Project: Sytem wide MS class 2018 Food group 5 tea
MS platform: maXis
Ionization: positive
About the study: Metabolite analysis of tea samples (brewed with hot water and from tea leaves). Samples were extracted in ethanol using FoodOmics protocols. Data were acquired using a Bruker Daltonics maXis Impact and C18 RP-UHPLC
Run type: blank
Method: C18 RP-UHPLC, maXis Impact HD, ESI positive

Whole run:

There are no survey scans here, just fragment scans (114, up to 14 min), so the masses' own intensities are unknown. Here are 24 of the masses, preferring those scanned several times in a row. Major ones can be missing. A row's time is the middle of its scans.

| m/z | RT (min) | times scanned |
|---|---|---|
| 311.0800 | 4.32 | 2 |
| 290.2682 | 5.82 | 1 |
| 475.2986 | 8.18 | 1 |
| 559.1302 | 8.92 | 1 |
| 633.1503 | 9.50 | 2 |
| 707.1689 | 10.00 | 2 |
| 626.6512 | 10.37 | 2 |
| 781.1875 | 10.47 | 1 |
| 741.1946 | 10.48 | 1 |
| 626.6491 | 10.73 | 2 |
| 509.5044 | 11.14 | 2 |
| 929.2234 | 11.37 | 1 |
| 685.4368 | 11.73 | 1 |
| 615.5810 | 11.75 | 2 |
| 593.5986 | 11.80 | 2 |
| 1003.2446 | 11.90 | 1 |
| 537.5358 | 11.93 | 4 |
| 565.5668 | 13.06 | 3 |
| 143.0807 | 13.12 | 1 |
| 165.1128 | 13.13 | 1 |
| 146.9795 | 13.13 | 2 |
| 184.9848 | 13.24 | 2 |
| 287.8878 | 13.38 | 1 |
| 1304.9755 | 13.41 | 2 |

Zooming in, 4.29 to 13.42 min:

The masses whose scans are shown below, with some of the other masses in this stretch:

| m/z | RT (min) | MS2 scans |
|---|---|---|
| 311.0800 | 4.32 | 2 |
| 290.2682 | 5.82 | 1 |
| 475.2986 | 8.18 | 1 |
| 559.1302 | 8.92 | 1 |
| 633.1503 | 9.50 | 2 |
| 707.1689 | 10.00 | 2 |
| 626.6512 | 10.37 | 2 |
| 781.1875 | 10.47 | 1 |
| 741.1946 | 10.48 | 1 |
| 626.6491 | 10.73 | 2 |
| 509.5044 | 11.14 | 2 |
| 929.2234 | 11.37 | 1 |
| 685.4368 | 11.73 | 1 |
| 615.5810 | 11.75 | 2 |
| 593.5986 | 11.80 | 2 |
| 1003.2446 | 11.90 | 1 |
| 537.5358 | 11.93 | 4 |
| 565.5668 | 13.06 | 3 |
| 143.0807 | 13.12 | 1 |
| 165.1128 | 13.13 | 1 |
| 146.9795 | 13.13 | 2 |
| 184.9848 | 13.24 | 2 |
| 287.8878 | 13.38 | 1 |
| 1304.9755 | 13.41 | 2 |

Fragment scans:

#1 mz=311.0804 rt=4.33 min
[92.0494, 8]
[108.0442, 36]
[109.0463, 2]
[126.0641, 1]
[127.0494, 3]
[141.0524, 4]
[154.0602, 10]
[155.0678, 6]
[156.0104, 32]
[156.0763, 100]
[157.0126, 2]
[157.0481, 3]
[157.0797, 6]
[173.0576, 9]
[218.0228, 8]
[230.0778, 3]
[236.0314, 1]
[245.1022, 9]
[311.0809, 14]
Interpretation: Likely Sulfadimethoxine, COc1cc(NS(=O)(=O)c2ccc(N)cc2)nc(OC)n1 (C12H14N4O4S, [M+H]+). (p = 0.79). Class: Benzene and substituted derivatives.
Chance of each structure for C12H14N4O4S [M+H]+:
Sulfadimethoxine, COc1cc(NS(=O)(=O)c2ccc(N)cc2)nc(OC)n1 0.79
sulphamoprine, COc1cc(OC)nc(NS(=O)(=O)c2ccc(N)cc2)n1 0.09
Sulfadoxine, COc1ncnc(NS(=O)(=O)c2ccc(N)cc2)c1OC 0.05
other 0.07
Fragment ions:
m/z 311.0809 C12H15N4O4S+ precursor
m/z 245.1022 C12H13N4O2+ (loss of H2O2S)
m/z 218.0228 C6H8N3O4S+ from *S(=O)(=O)Nc1cc(OC)nc(OC)n1
m/z 156.0763 C6H10N3O2+ from *Nc1cc(OC)nc(OC)n1
m/z 156.0104 C6H6NO2S+ from *S(=O)(=O)c1ccc(N)cc1
m/z 154.0602 C6H8N3O2+ from *Nc1cc(OC)nc(OC)n1
m/z 108.0442 C6H6NO+
m/z 92.0494 C6H6N+ from *c1ccc(N)cc1

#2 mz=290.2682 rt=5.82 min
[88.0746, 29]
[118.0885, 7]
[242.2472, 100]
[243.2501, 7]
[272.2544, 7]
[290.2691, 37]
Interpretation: Tentative composition C16H36NO3+. (p = 0.50).
Chance of each structure for C16H36NO3 [M]+:
dodecyl-hydroxy-bis(2-hydroxyethyl)azanium, CCCCCCCCCCCC[N+](O)(CCO)CCO 0.43
other 0.57
Fragment ions:
m/z 290.2691 C16H36NO3+ precursor
m/z 242.2472 C15H32NO+ (loss of CH4O2)
m/z 88.0746 C4H10NO+

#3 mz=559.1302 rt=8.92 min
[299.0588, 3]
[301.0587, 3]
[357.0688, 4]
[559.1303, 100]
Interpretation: Reads as siloxane background ion. A better scan would help confirm this. (p = 0.93)

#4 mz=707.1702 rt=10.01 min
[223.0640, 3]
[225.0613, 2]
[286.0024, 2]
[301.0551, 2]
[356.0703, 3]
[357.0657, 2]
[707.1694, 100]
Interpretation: Reads as siloxane background ion. A better scan would help confirm this. (p = 0.93)

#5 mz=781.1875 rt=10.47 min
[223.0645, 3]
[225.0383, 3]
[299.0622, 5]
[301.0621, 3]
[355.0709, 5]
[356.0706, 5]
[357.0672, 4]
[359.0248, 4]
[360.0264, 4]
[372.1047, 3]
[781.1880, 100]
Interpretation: Reads as siloxane background ion. (p = 0.95)

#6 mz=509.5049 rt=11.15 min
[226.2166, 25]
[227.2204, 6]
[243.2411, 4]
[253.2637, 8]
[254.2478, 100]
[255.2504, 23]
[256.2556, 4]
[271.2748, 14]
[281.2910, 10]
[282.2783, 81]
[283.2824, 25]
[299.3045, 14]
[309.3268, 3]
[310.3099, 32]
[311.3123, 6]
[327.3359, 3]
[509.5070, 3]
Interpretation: [M+H]+ of C32H64N2O2; a weak lead is N-[2-(tetradecanoylamino)ethyl]hexadecanamide, CCCCCCCCCCCCCCCC(=O)NCCNC(=O)CCCCCCCCCCCCC or something close to it. (p = 0.50). Class: Fatty Acyls.
Fragment ions:
m/z 509.5070 C32H65N2O2+ precursor
m/z 310.3099 C20H40NO+
m/z 299.3045 C18H39N2O+
m/z 282.2783 C18H36NO+
m/z 271.2748 C16H35N2O+
m/z 254.2478 C16H32NO+
m/z 253.2637 C16H33N2+
m/z 226.2166 C14H28NO+

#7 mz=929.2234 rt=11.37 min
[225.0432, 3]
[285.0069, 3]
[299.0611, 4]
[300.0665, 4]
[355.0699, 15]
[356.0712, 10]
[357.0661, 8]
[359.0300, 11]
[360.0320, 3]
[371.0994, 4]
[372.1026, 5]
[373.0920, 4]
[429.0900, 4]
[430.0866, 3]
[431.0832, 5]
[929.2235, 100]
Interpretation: Reads as siloxane background ion. (p = 0.95)

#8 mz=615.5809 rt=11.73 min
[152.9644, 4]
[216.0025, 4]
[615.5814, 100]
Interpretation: Composition C38H76N2NaO2+; not identified further. Another ion of the same compound would help confirm this.

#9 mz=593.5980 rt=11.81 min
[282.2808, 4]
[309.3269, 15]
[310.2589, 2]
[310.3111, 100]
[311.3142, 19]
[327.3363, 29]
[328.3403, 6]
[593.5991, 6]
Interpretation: [M+H]+ of C38H76N2O2; probably CCCCCCCCCCCCCCCCCC(=O)NCCNC(=O)CCCCCCCCCCCCCCCCC or a near isomer. (p = 0.75). Class: Fatty Acyls.
Fragment ions:
m/z 593.5991 C38H77N2O2+ precursor
m/z 327.3363 C20H43N2O+
m/z 310.3111 C20H40NO+
m/z 309.3269 C20H41N2+

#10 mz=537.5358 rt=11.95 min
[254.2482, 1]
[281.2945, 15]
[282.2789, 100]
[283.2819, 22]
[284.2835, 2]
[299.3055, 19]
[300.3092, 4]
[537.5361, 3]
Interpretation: [M+H]+ of C34H68N2O2; a weak lead is N-[2-(hexadecanoylamino)ethyl]hexadecanamide, CCCCCCCCCCCCCCCC(=O)NCCNC(=O)CCCCCCCCCCCCCCC or something close to it. (p = 0.68). Class: Fatty Acyls.
Fragment ions:
m/z 537.5361 C34H69N2O2+ precursor
m/z 299.3055 C18H39N2O+
m/z 282.2789 C18H36NO+
m/z 281.2945 C18H37N2+

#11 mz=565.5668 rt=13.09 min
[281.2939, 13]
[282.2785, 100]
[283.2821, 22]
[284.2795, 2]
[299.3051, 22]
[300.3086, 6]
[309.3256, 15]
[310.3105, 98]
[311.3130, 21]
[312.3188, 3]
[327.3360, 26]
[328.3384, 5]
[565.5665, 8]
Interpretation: [M+H]+ of C36H72N2O2; probably N-[2-(hexadecanoylamino)ethyl]octadecanamide, CCCCCCCCCCCCCCCCCC(=O)NCCNC(=O)CCCCCCCCCCCCCCC or a near isomer. (p = 0.73). Class: Fatty Acyls.
Fragment ions:
m/z 565.5665 C36H73N2O2+ precursor
m/z 327.3360 C20H43N2O+
m/z 310.3105 C20H40NO+
m/z 309.3256 C20H41N2+
m/z 299.3051 C18H39N2O+
m/z 282.2785 C18H36NO+
m/z 281.2939 C18H37N2+

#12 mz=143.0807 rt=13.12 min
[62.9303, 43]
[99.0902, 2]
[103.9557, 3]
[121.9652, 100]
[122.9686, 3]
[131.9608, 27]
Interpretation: Tentative composition C6H11N2O2+. Some main peaks are unassigned, so the spectrum may be mixed.

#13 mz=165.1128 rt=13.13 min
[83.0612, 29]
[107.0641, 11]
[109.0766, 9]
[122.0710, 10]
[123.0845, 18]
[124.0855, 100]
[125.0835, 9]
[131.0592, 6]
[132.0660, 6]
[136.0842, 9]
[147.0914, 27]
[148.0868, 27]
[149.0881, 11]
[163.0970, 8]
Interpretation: Composition C8H13N4+; not identified further. A better scan would help confirm this.

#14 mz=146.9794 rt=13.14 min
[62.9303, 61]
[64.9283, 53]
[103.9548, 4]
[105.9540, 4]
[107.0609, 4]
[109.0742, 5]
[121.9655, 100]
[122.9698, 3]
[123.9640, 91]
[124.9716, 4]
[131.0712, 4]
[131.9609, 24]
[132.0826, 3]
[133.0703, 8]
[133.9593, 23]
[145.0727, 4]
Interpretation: Reads as inorganic or metal-containing ion. (p = 0.80)

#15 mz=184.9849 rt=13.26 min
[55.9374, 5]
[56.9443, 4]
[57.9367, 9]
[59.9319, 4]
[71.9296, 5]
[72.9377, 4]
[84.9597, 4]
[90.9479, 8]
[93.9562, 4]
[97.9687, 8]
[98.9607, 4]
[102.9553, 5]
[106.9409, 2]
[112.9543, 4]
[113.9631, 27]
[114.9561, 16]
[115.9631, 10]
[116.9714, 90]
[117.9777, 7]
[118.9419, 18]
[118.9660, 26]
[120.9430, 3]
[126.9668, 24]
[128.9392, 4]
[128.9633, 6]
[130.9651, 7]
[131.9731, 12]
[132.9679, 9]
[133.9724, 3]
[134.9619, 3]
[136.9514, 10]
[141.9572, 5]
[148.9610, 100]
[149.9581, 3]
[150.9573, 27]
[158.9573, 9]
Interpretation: Reads as inorganic or metal-containing ion. (p = 0.80)

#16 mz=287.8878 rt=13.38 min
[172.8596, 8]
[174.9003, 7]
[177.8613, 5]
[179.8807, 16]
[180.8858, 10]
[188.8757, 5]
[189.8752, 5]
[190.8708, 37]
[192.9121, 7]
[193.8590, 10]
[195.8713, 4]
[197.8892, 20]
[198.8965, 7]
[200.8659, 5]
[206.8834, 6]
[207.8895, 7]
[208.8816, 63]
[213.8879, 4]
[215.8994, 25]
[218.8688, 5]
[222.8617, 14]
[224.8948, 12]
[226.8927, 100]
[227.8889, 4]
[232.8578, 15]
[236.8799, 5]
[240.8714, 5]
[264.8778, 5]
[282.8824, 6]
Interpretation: Reads as inorganic or metal-containing ion. (p = 0.80)

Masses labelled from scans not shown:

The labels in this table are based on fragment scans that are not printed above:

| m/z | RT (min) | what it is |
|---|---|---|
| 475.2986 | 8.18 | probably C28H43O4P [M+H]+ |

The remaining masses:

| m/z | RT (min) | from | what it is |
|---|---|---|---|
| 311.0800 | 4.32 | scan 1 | likely Sulfadimethoxine, C12H14N4O4S [M+H]+, often an added standard |
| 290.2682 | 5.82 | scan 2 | tentatively C16H36NO3+ |
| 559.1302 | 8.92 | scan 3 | probably a siloxane background ion |
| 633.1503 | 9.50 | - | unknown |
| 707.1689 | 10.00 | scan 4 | probably a siloxane background ion |
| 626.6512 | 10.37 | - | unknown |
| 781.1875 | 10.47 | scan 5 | probably a siloxane background ion |
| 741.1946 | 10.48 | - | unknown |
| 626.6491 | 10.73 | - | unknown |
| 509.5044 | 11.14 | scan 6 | tentatively N-[2-(tetradecanoylamino)ethyl]hexadecanamide or an isomer, C32H64N2O2 [M+H]+, usually a lab contaminant |
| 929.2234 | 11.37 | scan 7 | probably a siloxane background ion |
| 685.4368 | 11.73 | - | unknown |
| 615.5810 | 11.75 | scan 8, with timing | probably [M+Na]+ of the molecule that gives 593.5986 (C38H76N2O2), usually a lab contaminant |
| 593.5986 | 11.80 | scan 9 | likely CCCCCCCCCCCCCCCCCC(=O)NCCNC(=O)CCCCCCCCCCCCCCCCC or an isomer, C38H76N2O2 [M+H]+, usually a lab contaminant |
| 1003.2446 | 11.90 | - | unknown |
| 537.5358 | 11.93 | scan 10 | tentatively N-[2-(hexadecanoylamino)ethyl]hexadecanamide or an isomer, C34H68N2O2 [M+H]+, usually a lab contaminant |
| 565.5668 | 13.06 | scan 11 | likely N-[2-(hexadecanoylamino)ethyl]octadecanamide or an isomer, C36H72N2O2 [M+H]+, usually a lab contaminant |
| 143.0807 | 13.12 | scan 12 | tentatively C6H11N2O2+ (the spectrum may be mixed) |
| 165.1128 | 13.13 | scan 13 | probably C8H13N4+ |
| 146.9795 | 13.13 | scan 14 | probably an inorganic or metal-containing ion |
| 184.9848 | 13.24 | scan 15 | probably an inorganic or metal-containing ion |
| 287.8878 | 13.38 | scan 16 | probably an inorganic or metal-containing ion |
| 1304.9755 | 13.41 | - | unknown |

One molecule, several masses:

- At 11.80 min, 2 masses probably come from one molecule, likely CCCCCCCCCCCCCCCCCC(=O)NCCNC(=O)CCCCCCCCCCCCCCCCC or an isomer (C38H76N2O2), usually a lab contaminant: 593.5986 [M+H]+ and 615.5810 [M+Na]+.